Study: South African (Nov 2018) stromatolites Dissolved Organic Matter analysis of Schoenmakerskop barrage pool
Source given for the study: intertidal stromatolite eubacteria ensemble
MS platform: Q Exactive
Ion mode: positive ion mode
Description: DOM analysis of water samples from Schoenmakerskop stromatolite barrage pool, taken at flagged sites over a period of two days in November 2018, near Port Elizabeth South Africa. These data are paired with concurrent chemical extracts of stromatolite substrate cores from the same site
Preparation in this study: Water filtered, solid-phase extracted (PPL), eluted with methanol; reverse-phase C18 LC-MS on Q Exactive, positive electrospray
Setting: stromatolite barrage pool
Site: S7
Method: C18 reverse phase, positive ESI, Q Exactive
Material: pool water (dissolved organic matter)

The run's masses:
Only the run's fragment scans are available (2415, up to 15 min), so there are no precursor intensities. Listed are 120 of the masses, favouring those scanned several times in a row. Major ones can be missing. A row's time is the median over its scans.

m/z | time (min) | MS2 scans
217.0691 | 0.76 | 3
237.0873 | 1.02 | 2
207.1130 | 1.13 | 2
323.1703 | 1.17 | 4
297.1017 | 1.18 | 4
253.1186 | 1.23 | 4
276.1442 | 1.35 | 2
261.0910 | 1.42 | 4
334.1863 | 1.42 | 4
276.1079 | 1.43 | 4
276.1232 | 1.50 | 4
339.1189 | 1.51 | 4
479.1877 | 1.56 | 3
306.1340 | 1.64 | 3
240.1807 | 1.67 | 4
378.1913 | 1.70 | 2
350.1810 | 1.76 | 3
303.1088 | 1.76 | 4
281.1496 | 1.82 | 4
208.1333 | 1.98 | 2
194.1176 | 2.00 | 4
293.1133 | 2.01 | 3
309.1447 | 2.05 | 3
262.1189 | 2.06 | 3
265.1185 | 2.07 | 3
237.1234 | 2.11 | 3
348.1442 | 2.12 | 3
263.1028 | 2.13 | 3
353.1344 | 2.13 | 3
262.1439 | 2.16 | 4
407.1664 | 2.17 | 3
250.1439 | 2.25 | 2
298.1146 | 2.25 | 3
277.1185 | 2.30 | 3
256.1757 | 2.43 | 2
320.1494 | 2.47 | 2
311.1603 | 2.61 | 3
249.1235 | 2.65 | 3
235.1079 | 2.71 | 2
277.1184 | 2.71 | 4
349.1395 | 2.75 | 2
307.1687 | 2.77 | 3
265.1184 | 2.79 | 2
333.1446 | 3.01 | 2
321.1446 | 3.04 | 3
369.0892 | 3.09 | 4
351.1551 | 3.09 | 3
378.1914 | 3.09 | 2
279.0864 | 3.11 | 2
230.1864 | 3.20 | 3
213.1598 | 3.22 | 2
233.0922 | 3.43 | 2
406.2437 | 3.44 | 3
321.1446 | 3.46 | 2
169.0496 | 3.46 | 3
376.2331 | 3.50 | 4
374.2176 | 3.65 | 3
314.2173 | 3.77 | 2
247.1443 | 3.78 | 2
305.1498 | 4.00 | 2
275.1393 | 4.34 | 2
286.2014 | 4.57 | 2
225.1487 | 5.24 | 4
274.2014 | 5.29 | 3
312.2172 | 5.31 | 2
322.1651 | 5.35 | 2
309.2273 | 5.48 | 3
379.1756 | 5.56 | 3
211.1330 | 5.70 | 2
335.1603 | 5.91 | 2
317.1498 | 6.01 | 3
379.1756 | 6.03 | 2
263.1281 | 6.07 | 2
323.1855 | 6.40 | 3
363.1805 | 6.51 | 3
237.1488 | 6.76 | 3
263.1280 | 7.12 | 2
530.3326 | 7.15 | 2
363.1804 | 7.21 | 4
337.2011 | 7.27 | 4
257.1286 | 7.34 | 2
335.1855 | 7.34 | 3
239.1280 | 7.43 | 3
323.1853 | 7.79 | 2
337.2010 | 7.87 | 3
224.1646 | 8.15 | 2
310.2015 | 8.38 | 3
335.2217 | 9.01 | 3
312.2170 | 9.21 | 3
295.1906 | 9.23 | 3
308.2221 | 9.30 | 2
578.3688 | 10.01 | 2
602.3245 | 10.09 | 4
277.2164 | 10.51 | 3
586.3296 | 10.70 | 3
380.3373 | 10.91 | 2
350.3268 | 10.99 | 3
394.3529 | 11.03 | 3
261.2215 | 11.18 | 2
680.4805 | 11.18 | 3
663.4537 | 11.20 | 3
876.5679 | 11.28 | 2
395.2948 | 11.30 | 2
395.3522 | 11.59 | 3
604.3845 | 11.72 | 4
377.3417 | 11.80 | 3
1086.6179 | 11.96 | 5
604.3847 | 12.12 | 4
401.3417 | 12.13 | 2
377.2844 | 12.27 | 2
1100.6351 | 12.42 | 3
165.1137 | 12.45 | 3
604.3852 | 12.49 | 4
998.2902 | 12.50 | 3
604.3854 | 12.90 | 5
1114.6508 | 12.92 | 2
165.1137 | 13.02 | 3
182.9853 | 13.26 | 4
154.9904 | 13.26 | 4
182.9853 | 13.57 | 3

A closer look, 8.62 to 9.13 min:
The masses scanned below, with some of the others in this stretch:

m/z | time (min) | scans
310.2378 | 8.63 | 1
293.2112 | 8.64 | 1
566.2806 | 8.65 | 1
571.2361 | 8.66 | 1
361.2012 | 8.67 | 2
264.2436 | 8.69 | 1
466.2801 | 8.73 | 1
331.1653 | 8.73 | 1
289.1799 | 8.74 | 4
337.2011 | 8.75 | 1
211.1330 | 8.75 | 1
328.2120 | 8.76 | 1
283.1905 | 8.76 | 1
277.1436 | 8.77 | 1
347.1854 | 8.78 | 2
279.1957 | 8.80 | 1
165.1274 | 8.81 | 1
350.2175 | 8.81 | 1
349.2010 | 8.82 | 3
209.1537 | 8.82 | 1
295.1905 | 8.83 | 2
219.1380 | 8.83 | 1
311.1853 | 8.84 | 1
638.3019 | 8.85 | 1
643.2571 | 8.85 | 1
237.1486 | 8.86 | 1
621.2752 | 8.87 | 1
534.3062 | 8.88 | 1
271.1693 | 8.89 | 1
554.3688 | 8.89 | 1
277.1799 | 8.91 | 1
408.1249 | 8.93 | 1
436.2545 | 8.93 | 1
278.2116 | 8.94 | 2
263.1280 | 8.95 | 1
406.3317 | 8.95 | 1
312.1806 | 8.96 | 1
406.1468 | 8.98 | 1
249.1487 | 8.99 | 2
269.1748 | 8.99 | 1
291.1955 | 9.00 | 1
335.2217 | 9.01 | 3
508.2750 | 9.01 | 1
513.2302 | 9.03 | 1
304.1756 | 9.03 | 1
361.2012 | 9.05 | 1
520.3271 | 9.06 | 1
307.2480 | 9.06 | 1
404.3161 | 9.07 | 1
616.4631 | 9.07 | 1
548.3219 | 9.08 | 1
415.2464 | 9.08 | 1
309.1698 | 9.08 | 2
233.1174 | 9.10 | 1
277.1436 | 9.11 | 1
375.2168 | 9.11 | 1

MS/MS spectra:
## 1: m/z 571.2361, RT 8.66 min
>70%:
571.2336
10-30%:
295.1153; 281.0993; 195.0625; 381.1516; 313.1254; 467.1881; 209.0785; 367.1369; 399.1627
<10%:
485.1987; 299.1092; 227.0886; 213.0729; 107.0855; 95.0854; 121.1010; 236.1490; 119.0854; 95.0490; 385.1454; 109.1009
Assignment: Ion C25H40NaO13+, likely [M+Na]+ of C25H40O13; structure open. Estimated probability 0.98. Class: Carboxylic acids and derivatives.
Possible structures for C25H40O13 [M+Na]+ (probability): COC(=O)CC(C)OC(=O)CC(C)OC(=O)CC(C)OC(=O)CC(C)OC(=O)CC(C)OC(=O)CC(C)O (in silico) (8%); CCC(O)C(=O)OC(CC)C(=O)OC(CC)C(=O)OC(CC)C(=O)OC(CC)C(=O)OC(CC)C(=O)OC (5%); other (87%)

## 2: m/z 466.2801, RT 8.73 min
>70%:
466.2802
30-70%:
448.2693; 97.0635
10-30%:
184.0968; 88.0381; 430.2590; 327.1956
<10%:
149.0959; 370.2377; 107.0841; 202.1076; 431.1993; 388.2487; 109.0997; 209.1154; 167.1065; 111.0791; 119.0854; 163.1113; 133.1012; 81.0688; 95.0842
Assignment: Composition C25H40NO7+; not identified further. Estimated probability 0.99.

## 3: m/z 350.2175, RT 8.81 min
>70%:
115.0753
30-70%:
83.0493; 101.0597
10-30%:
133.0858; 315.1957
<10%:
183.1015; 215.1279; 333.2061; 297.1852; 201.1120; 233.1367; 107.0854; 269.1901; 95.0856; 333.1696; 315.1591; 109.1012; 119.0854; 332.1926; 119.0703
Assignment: Ion C16H32NO7+, likely [M+NH4]+ of C16H28O7; structure open. Estimated probability 0.94.

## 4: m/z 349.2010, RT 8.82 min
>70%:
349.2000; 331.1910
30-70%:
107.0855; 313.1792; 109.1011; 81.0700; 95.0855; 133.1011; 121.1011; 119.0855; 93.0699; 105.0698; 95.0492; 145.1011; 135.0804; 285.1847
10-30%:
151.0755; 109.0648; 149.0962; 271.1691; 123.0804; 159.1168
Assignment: Ion C20H29O5+, likely [M+H]+ of C20H28O5; structure open. Estimated probability 0.89.

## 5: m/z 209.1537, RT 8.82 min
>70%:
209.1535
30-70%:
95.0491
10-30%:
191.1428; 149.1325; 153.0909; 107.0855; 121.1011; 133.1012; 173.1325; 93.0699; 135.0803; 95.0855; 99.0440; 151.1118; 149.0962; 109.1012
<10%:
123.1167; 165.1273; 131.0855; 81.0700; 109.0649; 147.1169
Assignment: Composition C13H21O2+; not identified further. Estimated probability 1.00.

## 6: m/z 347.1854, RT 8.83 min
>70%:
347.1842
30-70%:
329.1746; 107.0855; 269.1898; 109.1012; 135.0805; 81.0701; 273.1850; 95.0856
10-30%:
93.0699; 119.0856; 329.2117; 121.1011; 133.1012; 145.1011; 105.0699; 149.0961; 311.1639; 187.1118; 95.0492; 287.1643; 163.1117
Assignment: Composition C20H27O5+; not identified further. Estimated probability 1.00.

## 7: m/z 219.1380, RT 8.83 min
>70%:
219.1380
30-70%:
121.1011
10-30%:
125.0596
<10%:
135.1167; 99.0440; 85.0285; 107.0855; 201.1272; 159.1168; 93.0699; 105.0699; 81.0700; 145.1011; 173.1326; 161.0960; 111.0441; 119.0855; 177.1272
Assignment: Composition C14H19O2+; not identified further. May be an in-source fragment. Estimated probability 1.00.

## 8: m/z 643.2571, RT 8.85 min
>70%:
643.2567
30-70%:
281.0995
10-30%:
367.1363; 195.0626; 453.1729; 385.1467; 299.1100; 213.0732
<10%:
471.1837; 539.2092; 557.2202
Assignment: Likely CC(O)CC(=O)OC(C)CC(=O)OC(C)CC(=O)OC(C)CC(=O)OC(C)CC(=O)OC(C)CC(=O)OC(C)CC(=O)O (C28H44O15, [M+Na]+). Estimated probability 0.80. Class: Carboxylic acids and derivatives.
Possible structures for C28H44O15 [M+Na]+ (probability): CC(O)CC(=O)OC(C)CC(=O)OC(C)CC(=O)OC(C)CC(=O)OC(C)CC(=O)OC(C)CC(=O)OC(C)CC(=O)O (80%); other (20%)

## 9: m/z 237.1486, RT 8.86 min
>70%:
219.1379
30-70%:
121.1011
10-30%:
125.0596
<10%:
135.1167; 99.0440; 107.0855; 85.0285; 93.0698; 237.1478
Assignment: Ion C14H21O3+, likely [M+H]+ of C14H20O3; structure open. Estimated probability 0.93.

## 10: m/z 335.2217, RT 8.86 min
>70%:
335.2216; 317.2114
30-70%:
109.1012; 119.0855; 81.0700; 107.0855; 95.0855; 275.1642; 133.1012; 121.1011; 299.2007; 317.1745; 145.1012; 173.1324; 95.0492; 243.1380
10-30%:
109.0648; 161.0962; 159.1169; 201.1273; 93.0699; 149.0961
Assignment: Composition C20H31O4+; not identified further. Estimated probability 1.00.

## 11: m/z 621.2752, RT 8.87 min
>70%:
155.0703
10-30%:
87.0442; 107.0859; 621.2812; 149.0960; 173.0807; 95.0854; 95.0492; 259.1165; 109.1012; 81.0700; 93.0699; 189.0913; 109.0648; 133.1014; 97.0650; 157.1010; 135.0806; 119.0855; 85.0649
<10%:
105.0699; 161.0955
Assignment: Comes out with scan 8, and the two masses fit one molecule, C28H44O15, as [M+Na]+ there and [M+H]+ here. The ion is then C28H45O15+.

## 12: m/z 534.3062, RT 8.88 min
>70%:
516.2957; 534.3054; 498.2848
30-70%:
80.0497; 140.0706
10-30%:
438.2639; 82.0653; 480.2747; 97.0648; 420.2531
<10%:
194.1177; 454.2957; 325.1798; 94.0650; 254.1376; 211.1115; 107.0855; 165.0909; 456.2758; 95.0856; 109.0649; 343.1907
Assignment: Composition C29H44NO8+; not identified further. Estimated probability 0.98.

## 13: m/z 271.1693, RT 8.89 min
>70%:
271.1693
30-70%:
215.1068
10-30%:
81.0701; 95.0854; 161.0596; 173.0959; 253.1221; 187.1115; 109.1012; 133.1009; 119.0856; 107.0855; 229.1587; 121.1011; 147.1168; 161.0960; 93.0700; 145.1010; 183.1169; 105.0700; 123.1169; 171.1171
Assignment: Composition C18H23O2+; not identified further. A better scan would help confirm this. Estimated probability 0.97.

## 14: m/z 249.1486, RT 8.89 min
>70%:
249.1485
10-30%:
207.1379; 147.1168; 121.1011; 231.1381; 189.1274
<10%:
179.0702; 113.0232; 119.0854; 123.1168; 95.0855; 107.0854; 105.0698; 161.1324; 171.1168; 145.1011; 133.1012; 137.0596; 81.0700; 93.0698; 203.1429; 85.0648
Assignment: Ion C15H21O3+, likely [M+H]+ of C15H20O3; structure open. Estimated probability 0.77.

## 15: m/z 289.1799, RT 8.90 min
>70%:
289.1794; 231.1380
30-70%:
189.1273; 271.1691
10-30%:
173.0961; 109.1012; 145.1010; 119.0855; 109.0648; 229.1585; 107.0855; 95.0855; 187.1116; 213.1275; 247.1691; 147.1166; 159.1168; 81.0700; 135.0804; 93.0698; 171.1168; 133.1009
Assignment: Composition C18H25O3+; not identified further. Estimated probability 0.99.

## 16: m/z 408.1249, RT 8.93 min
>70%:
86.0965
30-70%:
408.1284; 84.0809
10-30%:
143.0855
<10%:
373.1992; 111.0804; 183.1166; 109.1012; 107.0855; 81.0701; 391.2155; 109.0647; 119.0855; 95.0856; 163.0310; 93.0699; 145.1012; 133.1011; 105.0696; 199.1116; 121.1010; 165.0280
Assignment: Ranked ion formulas (unconfirmed): C14H22N3O11+, score 0.75. If right, neutral C14H21N3O11, [M+H]+. Fragments with one fitting formula: 143.0855 C11H11+, 111.0804 C7H11O+, 109.1012 C8H13+, 86.0965 C5H12N+, 84.0809 C5H10N+. Possible markers: 86.0965 (leucine or isoleucine immonium), 84.0809 (lysine or pipecolate immonium).

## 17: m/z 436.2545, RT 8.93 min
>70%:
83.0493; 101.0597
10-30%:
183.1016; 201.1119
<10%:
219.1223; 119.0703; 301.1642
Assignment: Ion C20H38NO9+, likely [M+NH4]+ of C20H34O9; structure open. Estimated probability 0.97.

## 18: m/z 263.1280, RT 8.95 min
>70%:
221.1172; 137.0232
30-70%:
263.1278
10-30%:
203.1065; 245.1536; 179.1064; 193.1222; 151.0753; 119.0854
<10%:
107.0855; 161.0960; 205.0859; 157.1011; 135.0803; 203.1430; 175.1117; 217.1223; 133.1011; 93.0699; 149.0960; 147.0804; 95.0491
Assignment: Composition C15H19O4+; not identified further. Estimated probability 1.00.

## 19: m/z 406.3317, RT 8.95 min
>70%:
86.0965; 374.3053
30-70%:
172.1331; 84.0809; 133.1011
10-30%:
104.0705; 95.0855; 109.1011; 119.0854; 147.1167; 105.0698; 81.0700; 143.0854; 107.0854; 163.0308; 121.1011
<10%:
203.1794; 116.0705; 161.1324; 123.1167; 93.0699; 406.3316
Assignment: Composition C25H44NO3+; not identified further. Estimated probability 0.97.

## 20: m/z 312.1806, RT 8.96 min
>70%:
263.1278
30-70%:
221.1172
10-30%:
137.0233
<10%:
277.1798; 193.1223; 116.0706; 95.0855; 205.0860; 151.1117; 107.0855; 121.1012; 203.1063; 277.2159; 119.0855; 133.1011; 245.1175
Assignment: Ion C16H26NO5+, likely [M+NH4]+ of C16H22O5; structure open. Estimated probability 0.90.

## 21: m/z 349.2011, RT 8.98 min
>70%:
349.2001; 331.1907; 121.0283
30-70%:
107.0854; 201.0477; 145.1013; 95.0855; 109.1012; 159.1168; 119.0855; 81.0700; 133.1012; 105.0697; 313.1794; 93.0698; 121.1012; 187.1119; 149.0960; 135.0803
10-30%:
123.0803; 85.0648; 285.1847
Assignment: Composition C20H29O5+; not identified further. Estimated probability 1.00.

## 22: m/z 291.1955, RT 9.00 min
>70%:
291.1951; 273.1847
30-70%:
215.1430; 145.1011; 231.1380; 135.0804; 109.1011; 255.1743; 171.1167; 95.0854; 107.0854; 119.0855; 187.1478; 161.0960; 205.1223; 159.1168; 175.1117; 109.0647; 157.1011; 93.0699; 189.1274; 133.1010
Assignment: Composition C18H27O3+; not identified further. Estimated probability 1.00.

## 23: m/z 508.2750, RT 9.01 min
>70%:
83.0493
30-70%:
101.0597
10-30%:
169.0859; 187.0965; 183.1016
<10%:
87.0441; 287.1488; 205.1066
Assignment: Ion C23H42NO11+, likely [M+NH4]+ of C23H38O11; structure open. Estimated probability 0.99. Class: Carboxylic acids and derivatives.

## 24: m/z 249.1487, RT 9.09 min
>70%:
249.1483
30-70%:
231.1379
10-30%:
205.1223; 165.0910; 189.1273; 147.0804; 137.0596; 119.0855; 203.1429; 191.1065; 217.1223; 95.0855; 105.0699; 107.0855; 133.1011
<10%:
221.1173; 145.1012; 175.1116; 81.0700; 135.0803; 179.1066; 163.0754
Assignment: Composition C15H21O3+; not identified further. Estimated probability 1.00.

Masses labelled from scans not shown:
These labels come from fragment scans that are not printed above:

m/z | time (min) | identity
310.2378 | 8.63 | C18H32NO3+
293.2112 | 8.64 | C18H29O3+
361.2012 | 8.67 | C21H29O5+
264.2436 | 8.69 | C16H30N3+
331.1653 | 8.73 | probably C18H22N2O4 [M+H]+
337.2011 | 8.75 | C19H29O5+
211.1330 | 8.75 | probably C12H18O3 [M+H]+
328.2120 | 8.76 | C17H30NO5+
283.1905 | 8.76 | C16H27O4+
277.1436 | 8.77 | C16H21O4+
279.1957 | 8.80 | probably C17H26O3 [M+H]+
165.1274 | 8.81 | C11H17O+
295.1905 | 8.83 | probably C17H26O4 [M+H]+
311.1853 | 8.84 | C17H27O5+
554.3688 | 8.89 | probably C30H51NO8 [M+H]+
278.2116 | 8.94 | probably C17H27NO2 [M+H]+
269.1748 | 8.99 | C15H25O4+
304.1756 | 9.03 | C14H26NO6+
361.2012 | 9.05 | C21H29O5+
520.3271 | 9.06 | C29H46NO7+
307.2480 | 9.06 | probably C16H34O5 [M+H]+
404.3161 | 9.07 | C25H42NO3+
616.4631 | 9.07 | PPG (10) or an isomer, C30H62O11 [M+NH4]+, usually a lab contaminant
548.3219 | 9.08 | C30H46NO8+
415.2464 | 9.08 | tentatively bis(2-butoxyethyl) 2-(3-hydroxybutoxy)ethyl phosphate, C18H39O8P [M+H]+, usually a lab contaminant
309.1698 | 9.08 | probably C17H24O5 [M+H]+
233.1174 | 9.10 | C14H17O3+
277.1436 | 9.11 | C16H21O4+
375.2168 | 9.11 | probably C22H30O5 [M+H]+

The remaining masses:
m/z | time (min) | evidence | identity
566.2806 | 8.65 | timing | probably [M+NH4]+ of the molecule that gives 571.2361 (C25H40O13)
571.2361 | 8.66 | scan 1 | probably C25H40O13 [M+Na]+
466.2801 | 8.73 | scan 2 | C25H40NO7+
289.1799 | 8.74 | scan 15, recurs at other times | C18H25O3+ (perhaps background, or a peak's tail)
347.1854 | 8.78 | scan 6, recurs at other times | C20H27O5+ (perhaps background, or a peak's tail)
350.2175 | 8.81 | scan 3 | probably C16H28O7 [M+NH4]+
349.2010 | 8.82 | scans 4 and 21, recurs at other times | probably C20H28O5 [M+H]+ (perhaps background, or a peak's tail)
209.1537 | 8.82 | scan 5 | C13H21O2+
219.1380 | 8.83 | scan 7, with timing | probably [M+H-H2O]+ of the molecule that gives 237.1486 (C14H20O3)
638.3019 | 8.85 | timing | probably [M+NH4]+ of the molecule that gives 643.2571 (C28H44O15), usually a lab contaminant
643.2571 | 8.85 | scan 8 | likely CC(O)CC(=O)OC(C)CC(=O)OC(C)CC(=O)OC(C)CC(=O)OC(C)CC(=O)OC(C)CC(=O)OC(C)CC(=O)O, C28H44O15 [M+Na]+, usually a lab contaminant
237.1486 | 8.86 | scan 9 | probably C14H20O3 [M+H]+
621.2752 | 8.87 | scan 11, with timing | probably [M+H]+ of the molecule that gives 643.2571 (C28H44O15), usually a lab contaminant
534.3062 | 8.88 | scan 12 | C29H44NO8+
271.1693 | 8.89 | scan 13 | probably C18H23O2+
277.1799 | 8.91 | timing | probably [M+H-H2O]+ of the molecule that gives 295.1905 (C17H26O4)
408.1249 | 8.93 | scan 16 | unknown
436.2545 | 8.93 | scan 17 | probably C20H34O9 [M+NH4]+
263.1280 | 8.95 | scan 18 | C15H19O4+
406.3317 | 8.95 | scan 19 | C25H44NO3+
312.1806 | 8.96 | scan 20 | probably C16H22O5 [M+NH4]+
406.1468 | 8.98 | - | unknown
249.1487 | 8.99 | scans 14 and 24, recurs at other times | probably C15H20O3 [M+H]+ (perhaps background, or a peak's tail)
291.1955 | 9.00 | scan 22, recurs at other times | C18H27O3+ (perhaps background, or a peak's tail)
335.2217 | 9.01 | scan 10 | C20H31O4+
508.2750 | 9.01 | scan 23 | probably C23H38O11 [M+NH4]+
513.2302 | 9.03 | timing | probably [M+Na]+ of the molecule that gives 508.2750 (C23H38O11)

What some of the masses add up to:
- At 8.66 min, 2 masses probably come from one molecule, C25H40O13: 571.2361 [M+Na]+ and 566.2806 [M+NH4]+.
- At 8.83 min, 2 masses probably come from one molecule, C17H26O4: 295.1905 [M+H]+ and 277.1799 [M+H-H2O]+.
- At 8.85 min, 3 masses probably come from one molecule, likely CC(O)CC(=O)OC(C)CC(=O)OC(C)CC(=O)OC(C)CC(=O)OC(C)CC(=O)OC(C)CC(=O)OC(C)CC(=O)O (C28H44O15), usually a lab contaminant: 643.2571 [M+Na]+, 621.2752 [M+H]+ and 638.3019 [M+NH4]+.
- At 8.86 min, 2 masses probably come from one molecule, C14H20O3: 237.1486 [M+H]+ and 219.1380 [M+H-H2O]+.
- At 9.01 min, 2 masses probably come from one molecule, C23H38O11: 508.2750 [M+NH4]+ and 513.2302 [M+Na]+.